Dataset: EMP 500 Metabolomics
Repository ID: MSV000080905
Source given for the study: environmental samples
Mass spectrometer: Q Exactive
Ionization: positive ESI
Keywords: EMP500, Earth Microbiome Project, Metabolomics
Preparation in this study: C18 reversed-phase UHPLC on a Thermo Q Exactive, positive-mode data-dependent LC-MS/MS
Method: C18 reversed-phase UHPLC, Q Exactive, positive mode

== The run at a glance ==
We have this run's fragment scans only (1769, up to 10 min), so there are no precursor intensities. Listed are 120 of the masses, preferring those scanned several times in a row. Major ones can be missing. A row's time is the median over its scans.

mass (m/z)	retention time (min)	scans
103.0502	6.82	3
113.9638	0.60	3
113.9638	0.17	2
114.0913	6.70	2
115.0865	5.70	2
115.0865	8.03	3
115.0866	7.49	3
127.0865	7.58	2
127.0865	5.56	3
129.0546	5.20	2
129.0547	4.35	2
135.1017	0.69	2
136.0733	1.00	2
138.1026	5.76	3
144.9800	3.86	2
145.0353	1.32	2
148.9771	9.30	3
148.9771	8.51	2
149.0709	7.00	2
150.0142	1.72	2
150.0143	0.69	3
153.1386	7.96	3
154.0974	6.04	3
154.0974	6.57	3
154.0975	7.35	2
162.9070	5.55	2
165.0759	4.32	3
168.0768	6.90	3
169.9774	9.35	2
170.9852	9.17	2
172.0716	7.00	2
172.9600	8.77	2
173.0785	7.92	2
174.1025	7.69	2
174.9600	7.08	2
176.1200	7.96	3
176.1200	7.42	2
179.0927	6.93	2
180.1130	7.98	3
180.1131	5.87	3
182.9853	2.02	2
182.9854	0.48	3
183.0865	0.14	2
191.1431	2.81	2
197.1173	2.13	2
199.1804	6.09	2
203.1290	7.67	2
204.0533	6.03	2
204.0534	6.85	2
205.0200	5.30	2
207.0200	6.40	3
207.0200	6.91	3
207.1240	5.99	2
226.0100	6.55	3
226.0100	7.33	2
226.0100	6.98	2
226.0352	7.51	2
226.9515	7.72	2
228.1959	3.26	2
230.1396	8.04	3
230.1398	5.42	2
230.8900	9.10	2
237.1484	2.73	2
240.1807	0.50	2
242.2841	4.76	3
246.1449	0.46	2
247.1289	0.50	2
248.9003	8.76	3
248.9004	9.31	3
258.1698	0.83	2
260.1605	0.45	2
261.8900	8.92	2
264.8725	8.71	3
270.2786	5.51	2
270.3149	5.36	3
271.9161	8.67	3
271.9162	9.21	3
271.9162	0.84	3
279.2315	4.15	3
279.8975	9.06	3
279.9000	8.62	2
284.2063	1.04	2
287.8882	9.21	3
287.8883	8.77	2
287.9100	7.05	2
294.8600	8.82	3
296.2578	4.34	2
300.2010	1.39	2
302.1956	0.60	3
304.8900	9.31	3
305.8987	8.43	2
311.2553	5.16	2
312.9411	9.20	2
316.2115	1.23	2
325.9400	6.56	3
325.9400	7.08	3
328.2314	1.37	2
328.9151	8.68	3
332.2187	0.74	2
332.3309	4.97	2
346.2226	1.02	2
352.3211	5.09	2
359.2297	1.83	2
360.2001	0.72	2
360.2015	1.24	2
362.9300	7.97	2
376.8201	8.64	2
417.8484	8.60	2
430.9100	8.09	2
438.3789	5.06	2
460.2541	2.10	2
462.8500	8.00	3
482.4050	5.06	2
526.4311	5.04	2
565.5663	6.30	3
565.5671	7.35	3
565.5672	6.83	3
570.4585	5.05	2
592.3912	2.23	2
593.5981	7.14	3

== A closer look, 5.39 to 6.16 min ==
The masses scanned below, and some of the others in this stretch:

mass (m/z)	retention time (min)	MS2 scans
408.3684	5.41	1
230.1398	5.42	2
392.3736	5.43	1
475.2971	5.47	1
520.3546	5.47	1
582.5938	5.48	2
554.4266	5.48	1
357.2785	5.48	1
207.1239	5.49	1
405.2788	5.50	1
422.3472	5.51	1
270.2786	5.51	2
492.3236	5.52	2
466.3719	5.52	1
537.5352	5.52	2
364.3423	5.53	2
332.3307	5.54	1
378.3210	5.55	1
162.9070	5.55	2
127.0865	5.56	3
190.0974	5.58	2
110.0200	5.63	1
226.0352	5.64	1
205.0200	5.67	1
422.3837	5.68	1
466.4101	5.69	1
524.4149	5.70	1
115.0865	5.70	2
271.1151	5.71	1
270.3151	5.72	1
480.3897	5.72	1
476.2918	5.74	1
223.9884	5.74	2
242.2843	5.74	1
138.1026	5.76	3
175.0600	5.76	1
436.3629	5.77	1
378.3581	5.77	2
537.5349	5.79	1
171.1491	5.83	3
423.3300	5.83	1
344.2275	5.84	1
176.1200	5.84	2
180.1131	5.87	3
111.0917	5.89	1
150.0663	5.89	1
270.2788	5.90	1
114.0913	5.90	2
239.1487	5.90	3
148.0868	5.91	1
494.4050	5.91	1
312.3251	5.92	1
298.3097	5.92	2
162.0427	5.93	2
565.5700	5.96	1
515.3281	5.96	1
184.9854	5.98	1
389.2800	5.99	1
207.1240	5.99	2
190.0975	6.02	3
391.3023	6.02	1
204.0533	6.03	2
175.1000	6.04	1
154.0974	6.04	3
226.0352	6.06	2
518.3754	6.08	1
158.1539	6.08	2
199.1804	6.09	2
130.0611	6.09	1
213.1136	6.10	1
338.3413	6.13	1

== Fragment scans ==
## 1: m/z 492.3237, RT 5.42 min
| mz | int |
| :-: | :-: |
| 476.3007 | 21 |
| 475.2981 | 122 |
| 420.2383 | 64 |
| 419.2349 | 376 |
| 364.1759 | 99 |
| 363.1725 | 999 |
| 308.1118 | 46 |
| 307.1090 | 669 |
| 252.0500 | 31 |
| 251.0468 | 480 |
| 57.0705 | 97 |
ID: [M+NH4]+ of C28H43O4P; best candidate, uncertain: bis(2,4-ditert-butylphenyl) hydrogen phosphate, CC(C)(C)c1ccc(OP(=O)(O)Oc2ccc(C(C)(C)C)cc2C(C)(C)C)c(C(C)(C)C)c1. (p = 0.64). Class: Organic phosphoric acids and derivatives.
Candidates for C28H43O4P [M+NH4]+, with the chance of each: bis(2,4-ditert-butylphenyl) hydrogen phosphate, CC(C)(C)c1ccc(OP(=O)(O)Oc2ccc(C(C)(C)C)cc2C(C)(C)C)c(C(C)(C)C)c1 64%; bis(2,6-ditert-butylphenyl) hydrogen phosphate, CC(C)(C)c1cccc(C(C)(C)C)c1OP(=O)(O)Oc1c(C(C)(C)C)cccc1C(C)(C)C 4%; bis(3,5-ditert-butylphenyl) hydrogen phosphate, CC(C)(C)c1cc(OP(=O)(O)Oc2cc(C(C)(C)C)cc(C(C)(C)C)c2)cc(C(C)(C)C)c1 3%; something else 29%
Fragment ions: m/z 57.0705 C4H9+; m/z 251.0468 C12H12O4P+; m/z 307.1090 C16H20O4P+; m/z 363.1725 C20H28O4P+; m/z 419.2349 C24H36O4P+ (loss of C4H11N); m/z 475.2981 C28H44O4P+ (loss of NH3)

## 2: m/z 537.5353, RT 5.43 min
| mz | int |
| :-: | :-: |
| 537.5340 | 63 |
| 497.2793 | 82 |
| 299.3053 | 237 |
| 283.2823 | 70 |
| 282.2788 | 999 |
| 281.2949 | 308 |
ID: Tentatively N-[2-(hexadecanoylamino)ethyl]hexadecanamide, CCCCCCCCCCCCCCCC(=O)NCCNC(=O)CCCCCCCCCCCCCCC or a related isomer (C34H68N2O2, [M+H]+). (p = 0.68).
Fragment ions: m/z 281.2949 C18H37N2+; m/z 282.2788 C18H36NO+; m/z 299.3053 C18H39N2O+; m/z 537.5340 C34H69N2O2+ precursor

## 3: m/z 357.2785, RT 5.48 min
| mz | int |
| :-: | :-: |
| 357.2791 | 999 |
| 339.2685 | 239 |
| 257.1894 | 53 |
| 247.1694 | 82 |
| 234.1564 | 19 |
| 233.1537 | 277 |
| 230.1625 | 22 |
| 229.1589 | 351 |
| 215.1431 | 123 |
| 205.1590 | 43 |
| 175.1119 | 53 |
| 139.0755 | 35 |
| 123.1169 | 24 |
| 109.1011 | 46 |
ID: The ion is C24H37O2+. (p = 0.98).
Fragment ions: m/z 109.1011 C8H13+; m/z 123.1169 C9H15+; m/z 139.0755 C8H11O2+; m/z 175.1119 C12H15O+; m/z 205.1590 C14H21O+; m/z 215.1431 C15H19O+; m/z 229.1589 C16H21O+; m/z 233.1537 C15H21O2+; m/z 247.1694 C16H23O2+; m/z 257.1894 C18H25O+; m/z 339.2685 C24H35O+ (loss of H2O); m/z 357.2791 C24H37O2+ precursor

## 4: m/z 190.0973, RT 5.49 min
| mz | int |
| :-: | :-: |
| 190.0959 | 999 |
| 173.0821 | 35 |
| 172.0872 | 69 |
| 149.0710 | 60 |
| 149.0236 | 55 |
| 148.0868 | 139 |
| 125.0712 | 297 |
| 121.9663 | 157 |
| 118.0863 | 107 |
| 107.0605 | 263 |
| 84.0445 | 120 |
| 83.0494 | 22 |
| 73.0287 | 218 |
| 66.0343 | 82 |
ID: Precursor loses H2O to 172.0872, C2H2O to 148.0868. Low-mass fragments fit 148.0868 C8H10N3+, 125.0712 C6H9N2O+, 107.0605 C6H7N2+, 84.0445 C4H6NO+, 83.0494 C5H7O+, 66.0343 C4H4N+. Possible markers: 84.0445 (glutamate or glutamine fragment).

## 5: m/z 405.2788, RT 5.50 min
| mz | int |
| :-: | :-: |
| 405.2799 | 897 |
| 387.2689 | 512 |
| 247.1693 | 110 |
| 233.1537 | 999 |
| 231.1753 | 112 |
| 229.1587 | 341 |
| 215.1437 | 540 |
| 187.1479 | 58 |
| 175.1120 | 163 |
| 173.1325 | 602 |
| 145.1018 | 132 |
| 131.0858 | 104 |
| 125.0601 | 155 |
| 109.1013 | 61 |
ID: Best ion formula, uncertain: C28H37O2+. (p = 0.78).
Fragment ions: m/z 109.1013 C8H13+; m/z 125.0601 C7H9O2+; m/z 131.0858 C10H11+; m/z 145.1018 C11H13+; m/z 173.1325 C13H17+; m/z 175.1120 C12H15O+; m/z 187.1479 C14H19+; m/z 215.1437 C15H19O+; m/z 229.1587 C16H21O+; m/z 231.1753 C16H23O+; m/z 233.1537 C15H21O2+; m/z 247.1693 C16H23O2+; m/z 387.2689 C28H35O+ (loss of H2O); m/z 405.2799 C28H37O2+ precursor

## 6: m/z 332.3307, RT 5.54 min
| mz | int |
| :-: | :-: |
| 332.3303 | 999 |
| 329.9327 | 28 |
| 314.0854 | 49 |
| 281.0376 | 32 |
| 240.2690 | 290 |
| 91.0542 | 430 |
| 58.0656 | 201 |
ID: [M]+ of C23H42N; probably Benzyl-dimethyl-tetradecylammonium, CCCCCCCCCCCCCC[N+](C)(C)Cc1ccccc1 or a near isomer. (p = 0.85).
Fragment ions: m/z 58.0656 C3H8N+; m/z 91.0542 C7H7+; m/z 240.2690 C16H34N+ (loss of C7H8); m/z 332.3303 C23H42N+ precursor

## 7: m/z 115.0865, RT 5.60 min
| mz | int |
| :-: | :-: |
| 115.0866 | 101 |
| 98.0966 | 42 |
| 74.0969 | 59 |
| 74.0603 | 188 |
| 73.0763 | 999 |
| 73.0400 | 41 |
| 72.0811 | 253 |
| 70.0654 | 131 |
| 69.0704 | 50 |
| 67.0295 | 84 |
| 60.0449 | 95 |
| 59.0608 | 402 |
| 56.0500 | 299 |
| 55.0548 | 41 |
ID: Likely formula C5H10N2O ([M+H]+, ion C5H11N2O+). (p = 0.89).
Candidates for C5H10N2O [M+H]+, with the chance of each: N-(1-aminopropylidene)acetamide, CCC(N)=NC(C)=O 6%; N-ethanimidoyl-N-methylacetamide, CC(=N)N(C)C(C)=O 5%; something else 89%
Fragment ions: m/z 55.0548 C4H7+ (loss of CH4N2O); m/z 56.0500 C3H6N+ (loss of C2H5NO); m/z 59.0608 C2H7N2+ (loss of C3H4O); m/z 60.0449 C2H6NO+ (loss of C3H5N); m/z 67.0295 C3H3N2+; m/z 70.0654 C4H8N+ (loss of CH3NO); m/z 72.0811 C4H10N+ (loss of HNCO); m/z 73.0400 C2H5N2O+ (loss of C3H6); m/z 73.0763 C3H9N2+ (loss of C2H2O); m/z 74.0603 C3H8NO+ (loss of C2H3N); m/z 115.0866 C5H11N2O+ precursor

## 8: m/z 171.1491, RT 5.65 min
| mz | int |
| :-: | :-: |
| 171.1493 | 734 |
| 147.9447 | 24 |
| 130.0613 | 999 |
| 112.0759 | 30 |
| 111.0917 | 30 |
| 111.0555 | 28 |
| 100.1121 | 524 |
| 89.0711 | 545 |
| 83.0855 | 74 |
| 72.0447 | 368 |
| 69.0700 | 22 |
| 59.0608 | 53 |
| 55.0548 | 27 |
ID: Likely formula C9H18N2O ([M+H]+, ion C9H19N2O+). (p = 0.92).
Fragment ions: m/z 59.0608 C2H7N2+; m/z 72.0447 C3H6NO+ (loss of C6H13N); m/z 83.0855 C6H11+ (loss of C3H8N2O); m/z 89.0711 C3H9N2O+ (loss of C6H10); m/z 100.1121 C6H14N+ (loss of C3H5NO); m/z 171.1493 C9H19N2O+ precursor

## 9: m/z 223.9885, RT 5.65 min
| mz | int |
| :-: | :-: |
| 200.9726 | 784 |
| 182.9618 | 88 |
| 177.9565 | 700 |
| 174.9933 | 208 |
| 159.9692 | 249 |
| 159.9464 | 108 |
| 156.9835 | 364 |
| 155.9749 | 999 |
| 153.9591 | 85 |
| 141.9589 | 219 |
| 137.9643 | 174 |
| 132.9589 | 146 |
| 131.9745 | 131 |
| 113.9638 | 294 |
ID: Likely inorganic or metal-containing ion. (p = 0.80)

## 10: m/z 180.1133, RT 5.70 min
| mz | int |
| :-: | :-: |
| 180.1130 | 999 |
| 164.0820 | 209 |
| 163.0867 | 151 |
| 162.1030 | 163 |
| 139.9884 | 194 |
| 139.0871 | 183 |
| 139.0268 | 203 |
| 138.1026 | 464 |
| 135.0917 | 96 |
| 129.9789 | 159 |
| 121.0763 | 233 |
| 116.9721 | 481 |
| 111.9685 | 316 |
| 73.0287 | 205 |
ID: Best ion formula, uncertain: C9H14N3O+. This scan alone may not settle the call.

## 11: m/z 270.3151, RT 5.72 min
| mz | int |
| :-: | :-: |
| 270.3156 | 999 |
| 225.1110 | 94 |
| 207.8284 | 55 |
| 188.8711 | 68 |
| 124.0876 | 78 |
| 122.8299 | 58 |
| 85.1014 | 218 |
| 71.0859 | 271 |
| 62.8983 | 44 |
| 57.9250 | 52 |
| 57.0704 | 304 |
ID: The ion is C18H40N+. (p = 0.95). Class: Organonitrogen compounds. This scan alone may not settle the call.
Fragment ions: m/z 57.0704 C4H9+; m/z 71.0859 C5H11+; m/z 85.1014 C6H13+; m/z 270.3156 C18H40N+ precursor

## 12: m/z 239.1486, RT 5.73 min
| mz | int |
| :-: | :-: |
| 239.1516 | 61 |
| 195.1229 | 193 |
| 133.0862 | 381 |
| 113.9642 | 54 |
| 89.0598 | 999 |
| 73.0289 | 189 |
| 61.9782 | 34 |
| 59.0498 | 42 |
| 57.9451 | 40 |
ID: Likely pentaethylene glycol, OCCOCCOCCOCCOCCO (C10H22O6, [M+H]+). (p = 0.86). Class: Organooxygen compounds.
Candidates for C10H22O6 [M+H]+, with the chance of each: pentaethylene glycol, OCCOCCOCCOCCOCCO 86%; something else 14%
Fragment ions: m/z 59.0498 C3H7O+; m/z 73.0289 C3H5O2+; m/z 89.0598 C4H9O2+ (piece *CCOCCO); m/z 133.0862 C6H13O3+ (piece *CCOCCOCCO); m/z 195.1229 C8H19O5+ (loss of C2H4O); m/z 239.1516 C10H23O6+ precursor

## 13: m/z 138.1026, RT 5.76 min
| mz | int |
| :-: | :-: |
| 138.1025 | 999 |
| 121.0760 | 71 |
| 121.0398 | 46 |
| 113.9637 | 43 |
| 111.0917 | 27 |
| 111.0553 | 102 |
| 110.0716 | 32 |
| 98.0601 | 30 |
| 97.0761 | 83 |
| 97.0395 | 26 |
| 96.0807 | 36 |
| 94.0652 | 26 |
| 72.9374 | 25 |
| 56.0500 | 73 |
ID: The ion is C7H12N3+. (p = 1.00).
Fragment ions: m/z 56.0500 C3H6N+ (loss of C4H6N2); m/z 94.0652 C6H8N+ (loss of CH4N2); m/z 96.0807 C6H10N+ (loss of CH2N2); m/z 97.0761 C5H9N2+ (loss of C2H3N); m/z 110.0716 C5H8N3+ (loss of C2H4); m/z 111.0917 C6H11N2+ (loss of HCN); m/z 121.0760 C7H9N2+ (loss of NH3); m/z 138.1025 C7H12N3+ precursor

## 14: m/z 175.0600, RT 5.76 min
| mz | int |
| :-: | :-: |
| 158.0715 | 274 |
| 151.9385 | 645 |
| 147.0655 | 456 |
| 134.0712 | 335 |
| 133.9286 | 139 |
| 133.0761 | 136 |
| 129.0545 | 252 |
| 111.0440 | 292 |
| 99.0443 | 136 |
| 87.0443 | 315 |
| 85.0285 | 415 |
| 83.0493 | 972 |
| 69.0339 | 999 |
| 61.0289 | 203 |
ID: Likely formula C7H10O5 ([M+H]+, ion C7H11O5+). (p = 0.72).
Candidates, with the chance of each: O=COC1COC2C(O)COC12 as [M+H]+ 41%; [2-(3,4-dihydroxyoxolan-2-yl)-2-hydroxyethyl] formate, O=COCC(O)C1OCC(O)C1O as [M+H-H2O]+ 6%; 3,5,10,11-tetraoxatricyclo[6.2.1.02,6]undecan-7-ol, OC1C2COC(O2)C2OCOC12 as [M+H]+ 6%; something else 47%
Fragment ions: m/z 61.0289 C2H5O2+; m/z 69.0339 C4H5O+; m/z 83.0493 C5H7O+ (loss of C2H4O4); m/z 85.0285 C4H5O2+ (loss of C3H6O3); m/z 87.0443 C4H7O2+ (loss of C3H4O3); m/z 99.0443 C5H7O2+ (loss of C2H4O3); m/z 111.0440 C6H7O2+ (loss of CH2O2 + H2O); m/z 129.0545 C6H9O3+ (loss of CH2O2); m/z 147.0655 C6H11O4+ (loss of CO)

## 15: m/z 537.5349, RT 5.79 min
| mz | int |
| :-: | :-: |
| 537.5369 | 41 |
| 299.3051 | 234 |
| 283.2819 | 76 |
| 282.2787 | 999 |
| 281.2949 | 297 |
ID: Tentatively N-[2-(hexadecanoylamino)ethyl]hexadecanamide, CCCCCCCCCCCCCCCC(=O)NCCNC(=O)CCCCCCCCCCCCCCC or a related isomer (C34H68N2O2, [M+H]+). (p = 0.68).
Fragment ions: m/z 281.2949 C18H37N2+; m/z 282.2787 C18H36NO+; m/z 299.3051 C18H39N2O+; m/z 537.5369 C34H69N2O2+ precursor

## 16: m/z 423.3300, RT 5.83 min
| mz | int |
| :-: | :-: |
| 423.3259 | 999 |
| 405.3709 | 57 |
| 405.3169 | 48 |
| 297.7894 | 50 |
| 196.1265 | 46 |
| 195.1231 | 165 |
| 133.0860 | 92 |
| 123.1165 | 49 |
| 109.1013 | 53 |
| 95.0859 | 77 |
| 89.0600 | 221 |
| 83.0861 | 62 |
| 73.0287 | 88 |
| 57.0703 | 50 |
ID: Candidate ion formulas, none certain: C22H47O7+ 0.77. The first would be C22H46O7 as [M+H]+. If C22H47O7+: fragments: 195.1231 C8H19O5+, 133.0860 C6H13O3+, 123.1165 C9H15+, 109.1013 C8H13+, 95.0859 C7H11+, 89.0600 C4H9O2+, 83.0861 C6H11+, 73.0287 C3H5O2+, 57.0703 C4H9+.

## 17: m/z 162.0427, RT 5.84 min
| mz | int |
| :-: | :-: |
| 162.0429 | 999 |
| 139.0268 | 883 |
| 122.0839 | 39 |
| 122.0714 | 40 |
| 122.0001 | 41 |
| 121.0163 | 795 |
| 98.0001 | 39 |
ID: Probably not a sample metabolite as such: calcium adduct ion, CaC2H10N4O2+. (p = 0.67)

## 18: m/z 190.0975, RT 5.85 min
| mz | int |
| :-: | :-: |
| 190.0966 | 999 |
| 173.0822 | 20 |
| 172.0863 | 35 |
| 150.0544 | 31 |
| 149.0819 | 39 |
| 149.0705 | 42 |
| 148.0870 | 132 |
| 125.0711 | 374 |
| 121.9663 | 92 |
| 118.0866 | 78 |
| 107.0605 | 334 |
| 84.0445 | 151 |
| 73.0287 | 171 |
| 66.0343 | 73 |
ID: Likely formula C10H11N3O ([M+H]+, ion C10H12N3O+). (p = 0.72).
Candidates for C10H11N3O [M+H]+, with the chance of each: Cc1cc(C)n2c(=O)cc(C)nc2n1 (in silico) 12%; something else 88%
Fragment ions: m/z 66.0343 C4H4N+; m/z 84.0445 C4H6NO+; m/z 107.0605 C6H7N2+ (loss of C4H5NO); m/z 125.0711 C6H9N2O+ (loss of C4H3N); m/z 148.0870 C8H10N3+ (loss of C2H2O); m/z 149.0705 C8H9N2O+ (loss of C2H3N); m/z 172.0863 C10H10N3+ (loss of H2O); m/z 190.0966 C10H12N3O+ precursor

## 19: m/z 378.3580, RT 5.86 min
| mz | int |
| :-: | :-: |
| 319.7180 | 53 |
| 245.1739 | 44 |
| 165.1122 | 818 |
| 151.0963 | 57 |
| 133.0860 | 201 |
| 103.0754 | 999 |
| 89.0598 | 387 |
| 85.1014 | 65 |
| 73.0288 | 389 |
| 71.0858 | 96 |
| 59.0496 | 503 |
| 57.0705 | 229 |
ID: Tentatively 1-[2-[2-(2-methoxyethoxy)ethoxy]ethoxy]tetradecane, CCCCCCCCCCCCCCOCCOCCOCCOC or a related isomer (C21H44O4, [M+NH4]+). (p = 0.63).
Fragment ions: m/z 57.0705 C4H9+; m/z 59.0496 C3H7O+; m/z 71.0858 C5H11+; m/z 73.0288 C3H5O2+; m/z 85.1014 C6H13+; m/z 103.0754 C5H11O2+; m/z 151.0963 C6H15O4+; m/z 165.1122 C7H17O4+

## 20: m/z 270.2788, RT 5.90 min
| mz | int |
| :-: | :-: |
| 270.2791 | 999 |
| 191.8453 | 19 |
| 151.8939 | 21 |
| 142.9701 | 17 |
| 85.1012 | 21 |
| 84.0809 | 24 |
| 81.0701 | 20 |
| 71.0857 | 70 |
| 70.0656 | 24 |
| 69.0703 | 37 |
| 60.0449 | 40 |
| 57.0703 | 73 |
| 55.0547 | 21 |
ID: Likely formula C17H35NO ([M+H]+, ion C17H36NO+). (p = 0.87).
Candidates for C17H35NO [M+H]+, with the chance of each: 1-aminoheptadec-1-en-2-ol, CCCCCCCCCCCCCCCC(O)=CN 16%; N-heptadecylidenehydroxylamine, CCCCCCCCCCCCCCCCC=NO 6%; something else 78%
Fragment ions: m/z 55.0547 C4H7+; m/z 57.0703 C4H9+; m/z 60.0449 C2H6NO+; m/z 69.0703 C5H9+; m/z 70.0656 C4H8N+; m/z 71.0857 C5H11+; m/z 81.0701 C6H9+; m/z 84.0809 C5H10N+; m/z 85.1012 C6H13+; m/z 270.2791 C17H36NO+ precursor

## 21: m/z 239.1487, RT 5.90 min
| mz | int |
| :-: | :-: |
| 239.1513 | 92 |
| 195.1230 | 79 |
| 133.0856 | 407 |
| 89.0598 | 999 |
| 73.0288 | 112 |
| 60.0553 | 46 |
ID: [M+H]+ of C10H22O6; best candidate, uncertain: pentaethylene glycol, OCCOCCOCCOCCOCCO. (p = 0.68).
Candidates for C10H22O6 [M+H]+, with the chance of each: pentaethylene glycol, OCCOCCOCCOCCOCCO 68%; something else 32%
Fragment ions: m/z 73.0288 C3H5O2+; m/z 89.0598 C4H9O2+; m/z 133.0856 C6H13O3+; m/z 195.1230 C8H19O5+ (loss of C2H4O); m/z 239.1513 C10H23O6+ precursor

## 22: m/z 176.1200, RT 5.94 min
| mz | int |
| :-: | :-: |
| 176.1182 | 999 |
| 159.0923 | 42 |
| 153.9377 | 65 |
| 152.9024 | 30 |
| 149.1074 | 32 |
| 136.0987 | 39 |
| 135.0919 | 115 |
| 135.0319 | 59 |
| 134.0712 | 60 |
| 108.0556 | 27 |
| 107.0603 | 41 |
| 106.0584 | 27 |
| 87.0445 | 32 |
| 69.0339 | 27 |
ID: Low-mass fragments fit 159.0923 C10H11N2+, 149.1074 C9H13N2+, 135.0919 C8H11N2+, 134.0712 C7H8N3+, 108.0556 C5H6N3+, 107.0603 C6H7N2+. Possible markers: 159.0923 (tryptophan immonium).

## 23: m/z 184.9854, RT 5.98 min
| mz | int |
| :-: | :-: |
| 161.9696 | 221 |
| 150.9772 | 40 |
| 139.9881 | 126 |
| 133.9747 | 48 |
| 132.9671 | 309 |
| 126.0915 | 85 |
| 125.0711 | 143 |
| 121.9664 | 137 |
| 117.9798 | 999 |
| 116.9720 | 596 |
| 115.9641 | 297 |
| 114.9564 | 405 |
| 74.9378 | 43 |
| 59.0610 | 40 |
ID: Likely inorganic or metal-containing ion. (p = 0.80)

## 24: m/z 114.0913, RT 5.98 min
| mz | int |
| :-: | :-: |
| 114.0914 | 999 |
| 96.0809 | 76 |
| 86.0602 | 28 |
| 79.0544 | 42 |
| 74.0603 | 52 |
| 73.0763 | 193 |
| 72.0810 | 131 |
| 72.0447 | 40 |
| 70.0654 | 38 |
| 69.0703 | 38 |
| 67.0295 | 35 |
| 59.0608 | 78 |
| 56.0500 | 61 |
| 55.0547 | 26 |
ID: Likely formula C6H11NO ([M+H]+, ion C6H12NO+). (p = 0.77).
Candidates for C6H11NO [M+H]+, with the chance of each: Caprolactam, OC1=NCCCCC1 22%; 3-iminohexan-2-one, CCCC(=N)C(C)=O 7%; 4-iminohexan-2-one, CCC(=N)CC(C)=O 4%; something else 67%
Fragment ions: m/z 55.0547 C4H7+ (loss of C2H5NO); m/z 56.0500 C3H6N+ (loss of C3H6O); m/z 69.0703 C5H9+ (loss of CH3NO); m/z 70.0654 C4H8N+ (loss of C2H4O); m/z 72.0447 C3H6NO+ (loss of C3H6); m/z 72.0810 C4H10N+ (loss of C2H2O); m/z 74.0603 C3H8NO+ (loss of C3H4); m/z 79.0544 C6H7+ (loss of H2O + NH3); m/z 86.0602 C4H8NO+ (loss of C2H4); m/z 96.0809 C6H10N+ (loss of H2O); m/z 114.0914 C6H12NO+ precursor

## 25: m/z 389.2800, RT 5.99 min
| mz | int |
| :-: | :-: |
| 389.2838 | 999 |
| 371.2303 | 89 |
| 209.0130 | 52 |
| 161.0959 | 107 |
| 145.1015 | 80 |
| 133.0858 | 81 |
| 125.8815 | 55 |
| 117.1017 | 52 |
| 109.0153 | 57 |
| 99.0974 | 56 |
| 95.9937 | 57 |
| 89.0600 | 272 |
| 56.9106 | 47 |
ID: Low-mass fragments fit 145.1015 C11H13+, 117.1017 C5H13N2O+, 89.0600 C4H9O2+. Possible markers: 89.0600 (polyethylene glycol unit).

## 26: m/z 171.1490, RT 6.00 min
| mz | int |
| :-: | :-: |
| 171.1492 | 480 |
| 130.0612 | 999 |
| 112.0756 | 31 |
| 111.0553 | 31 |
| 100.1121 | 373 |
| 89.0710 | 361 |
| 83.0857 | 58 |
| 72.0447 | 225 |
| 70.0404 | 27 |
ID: Likely formula C9H18N2O ([M+H]+, ion C9H19N2O+).

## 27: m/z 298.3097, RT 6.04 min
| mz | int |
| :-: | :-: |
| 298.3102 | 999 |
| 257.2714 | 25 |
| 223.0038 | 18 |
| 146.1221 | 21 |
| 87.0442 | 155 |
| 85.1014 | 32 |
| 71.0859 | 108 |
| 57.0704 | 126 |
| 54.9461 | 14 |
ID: Best ion formula, uncertain: C19H40NO+. This scan alone may not settle the call. (p = 0.84).
Candidates for C19H39NO [M+H]+, with the chance of each: Tridemorph, CCCCCCCCCCCCCN1CC(C)OC(C)C1 21%; N-octadecylformamide, CCCCCCCCCCCCCCCCCCNC=O 4%; nonadecanamide, CCCCCCCCCCCCCCCCCCC(N)=O 3%; something else 72%
Fragment ions: m/z 57.0704 C4H9+; m/z 71.0859 C5H11+; m/z 85.1014 C6H13+; m/z 298.3102 C19H40NO+ precursor

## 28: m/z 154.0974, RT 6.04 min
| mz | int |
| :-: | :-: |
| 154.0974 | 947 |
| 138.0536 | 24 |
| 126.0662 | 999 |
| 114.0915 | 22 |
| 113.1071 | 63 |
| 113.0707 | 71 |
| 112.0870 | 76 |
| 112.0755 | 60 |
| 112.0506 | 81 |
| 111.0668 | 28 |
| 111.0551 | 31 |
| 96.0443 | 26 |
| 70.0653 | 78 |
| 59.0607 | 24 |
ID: Likely formula C7H11N3O ([M+H]+, ion C7H12N3O+). (p = 0.84).
Candidates for C7H11N3O [M+H]+, with the chance of each: N-Acetylhistamine, CC(=O)NCCc1c[nH]cn1 22%; something else 78%
Fragment ions: m/z 70.0653 C4H8N+ (loss of C3H4N2O); m/z 112.0506 C4H6N3O+ (loss of C3H6); m/z 112.0755 C6H10NO+ (loss of CH2N2); m/z 112.0870 C5H10N3+ (loss of C2H2O); m/z 113.0707 C5H9N2O+ (loss of C2H3N); m/z 126.0662 C5H8N3O+ (loss of C2H4); m/z 154.0974 C7H12N3O+ precursor

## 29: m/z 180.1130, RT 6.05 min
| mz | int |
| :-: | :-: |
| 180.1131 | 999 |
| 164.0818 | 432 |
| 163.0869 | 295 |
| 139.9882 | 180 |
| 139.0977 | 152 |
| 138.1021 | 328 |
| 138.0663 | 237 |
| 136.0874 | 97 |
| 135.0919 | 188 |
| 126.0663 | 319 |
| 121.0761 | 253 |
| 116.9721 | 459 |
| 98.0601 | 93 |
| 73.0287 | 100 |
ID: Best ion formula, uncertain: C9H14N3O+. (p = 0.81).
Fragment ions: m/z 98.0601 C5H8NO+ (loss of C4H6N2); m/z 121.0761 C7H9N2+ (loss of C2H5NO); m/z 126.0663 C5H8N3O+ (loss of C4H6); m/z 135.0919 C8H11N2+ (loss of CH3NO); m/z 136.0874 C7H10N3+ (loss of C2H4O); m/z 138.0663 C6H8N3O+ (loss of C3H6); m/z 138.1021 C7H12N3+ (loss of C2H2O); m/z 163.0869 C9H11N2O+ (loss of NH3); m/z 164.0818 C8H10N3O+ (loss of CH4); m/z 180.1131 C9H14N3O+ precursor

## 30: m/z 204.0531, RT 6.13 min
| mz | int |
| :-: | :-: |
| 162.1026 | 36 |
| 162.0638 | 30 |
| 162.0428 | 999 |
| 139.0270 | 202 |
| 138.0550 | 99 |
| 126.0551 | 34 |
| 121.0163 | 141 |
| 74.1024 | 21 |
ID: Likely formula C8H11N3O ([M+K]+, ion C8H11KN3O+). This ion alone may not settle the call. (p = 0.79).
Fragment ions: m/z 121.0163 C4H6KN2+ (loss of C4H5NO); m/z 139.0270 C4H8KN2O+ (loss of C4H3N); m/z 162.0428 C6H9KN3+ (loss of C2H2O)

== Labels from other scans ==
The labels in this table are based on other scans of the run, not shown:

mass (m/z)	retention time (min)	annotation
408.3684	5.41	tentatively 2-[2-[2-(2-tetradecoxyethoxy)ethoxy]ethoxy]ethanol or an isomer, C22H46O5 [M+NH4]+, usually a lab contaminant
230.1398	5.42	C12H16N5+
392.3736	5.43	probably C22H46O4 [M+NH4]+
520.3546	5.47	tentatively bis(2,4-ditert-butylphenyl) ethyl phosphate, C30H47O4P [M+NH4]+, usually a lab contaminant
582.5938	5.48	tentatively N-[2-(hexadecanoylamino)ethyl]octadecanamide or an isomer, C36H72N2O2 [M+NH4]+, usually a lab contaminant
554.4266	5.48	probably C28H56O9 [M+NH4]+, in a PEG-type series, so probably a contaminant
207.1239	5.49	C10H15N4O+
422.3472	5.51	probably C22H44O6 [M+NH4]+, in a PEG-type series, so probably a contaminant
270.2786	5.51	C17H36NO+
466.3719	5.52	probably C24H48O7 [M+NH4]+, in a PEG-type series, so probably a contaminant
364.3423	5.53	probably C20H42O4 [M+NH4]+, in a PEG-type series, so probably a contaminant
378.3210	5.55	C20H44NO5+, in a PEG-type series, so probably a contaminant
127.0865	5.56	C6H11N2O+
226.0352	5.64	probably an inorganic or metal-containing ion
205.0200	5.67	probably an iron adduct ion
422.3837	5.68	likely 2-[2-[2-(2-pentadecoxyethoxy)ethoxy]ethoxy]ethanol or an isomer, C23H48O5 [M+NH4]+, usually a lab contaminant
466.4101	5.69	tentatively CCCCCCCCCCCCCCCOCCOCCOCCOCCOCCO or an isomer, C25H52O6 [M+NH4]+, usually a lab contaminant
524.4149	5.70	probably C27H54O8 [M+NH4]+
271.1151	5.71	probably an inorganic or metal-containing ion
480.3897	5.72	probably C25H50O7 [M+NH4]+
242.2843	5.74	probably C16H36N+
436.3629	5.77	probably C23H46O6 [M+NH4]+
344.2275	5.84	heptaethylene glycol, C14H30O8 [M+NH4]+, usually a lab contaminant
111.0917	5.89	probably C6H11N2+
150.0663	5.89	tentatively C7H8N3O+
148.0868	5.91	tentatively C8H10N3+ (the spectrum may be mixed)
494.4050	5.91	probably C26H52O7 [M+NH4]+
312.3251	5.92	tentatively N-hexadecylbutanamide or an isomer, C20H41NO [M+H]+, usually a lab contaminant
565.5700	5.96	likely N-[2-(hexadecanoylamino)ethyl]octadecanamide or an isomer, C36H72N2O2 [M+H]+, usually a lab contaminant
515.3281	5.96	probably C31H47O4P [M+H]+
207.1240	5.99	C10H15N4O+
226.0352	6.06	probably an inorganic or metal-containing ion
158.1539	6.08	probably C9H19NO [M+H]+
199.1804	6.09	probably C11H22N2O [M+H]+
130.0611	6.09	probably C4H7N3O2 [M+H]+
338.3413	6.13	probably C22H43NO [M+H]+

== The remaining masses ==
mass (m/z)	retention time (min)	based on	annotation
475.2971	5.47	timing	probably [M+H]+ of the molecule that gives 492.3236 (C28H43O4P), usually a lab contaminant
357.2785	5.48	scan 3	C24H37O2+
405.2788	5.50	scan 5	tentatively C28H37O2+
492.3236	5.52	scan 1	tentatively bis(2,4-ditert-butylphenyl) hydrogen phosphate, C28H43O4P [M+NH4]+, usually a lab contaminant
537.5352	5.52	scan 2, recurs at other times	tentatively N-[2-(hexadecanoylamino)ethyl]hexadecanamide or an isomer, C34H68N2O2 [M+H]+, usually a lab contaminant (perhaps background, or a peak's tail)
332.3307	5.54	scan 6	likely Benzyl-dimethyl-tetradecylammonium or an isomer, C23H42N [M]+, usually a lab contaminant
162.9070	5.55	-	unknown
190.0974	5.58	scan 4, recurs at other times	unknown (perhaps background, or a peak's tail)
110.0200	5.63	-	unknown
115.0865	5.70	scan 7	probably C5H10N2O [M+H]+
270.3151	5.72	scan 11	probably C18H40N+
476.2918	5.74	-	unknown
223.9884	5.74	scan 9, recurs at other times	probably an inorganic or metal-containing ion (perhaps background, or a peak's tail)
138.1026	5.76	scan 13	C7H12N3+
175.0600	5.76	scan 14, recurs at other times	probably C7H10O5 [M+H]+ (perhaps background, or a peak's tail)
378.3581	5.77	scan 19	tentatively 1-[2-[2-(2-methoxyethoxy)ethoxy]ethoxy]tetradecane or an isomer, C21H44O4 [M+NH4]+, usually a lab contaminant
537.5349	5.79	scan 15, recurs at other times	tentatively N-[2-(hexadecanoylamino)ethyl]hexadecanamide or an isomer, C34H68N2O2 [M+H]+, usually a lab contaminant (perhaps background, or a peak's tail)
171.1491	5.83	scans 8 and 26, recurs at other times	probably C9H18N2O [M+H]+ (perhaps background, or a peak's tail)
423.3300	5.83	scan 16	unknown
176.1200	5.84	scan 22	unknown
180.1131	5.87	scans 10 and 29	tentatively C9H14N3O+
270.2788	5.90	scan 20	probably C17H35NO [M+H]+
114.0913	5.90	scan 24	probably C6H11NO [M+H]+
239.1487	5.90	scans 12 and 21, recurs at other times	likely pentaethylene glycol, C10H22O6 [M+H]+, usually a lab contaminant (perhaps background, or a peak's tail)
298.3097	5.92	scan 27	tentatively C19H40NO+
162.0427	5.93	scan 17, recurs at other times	probably a calcium adduct ion (perhaps background, or a peak's tail)
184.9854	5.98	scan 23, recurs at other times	probably an inorganic or metal-containing ion (perhaps background, or a peak's tail)
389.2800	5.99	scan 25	unknown
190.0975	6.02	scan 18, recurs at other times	probably C10H11N3O [M+H]+ (perhaps background, or a peak's tail)
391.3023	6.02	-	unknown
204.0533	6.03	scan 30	probably C8H11N3O [M+K]+
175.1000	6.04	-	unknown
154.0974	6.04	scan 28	probably C7H11N3O [M+H]+
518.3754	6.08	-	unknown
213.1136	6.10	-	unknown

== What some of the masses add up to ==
- At 5.52 min, 2 masses probably come from one molecule, tentatively bis(2,4-ditert-butylphenyl) hydrogen phosphate (C28H43O4P), usually a lab contaminant: 492.3236 [M+NH4]+ and 475.2971 [M+H]+.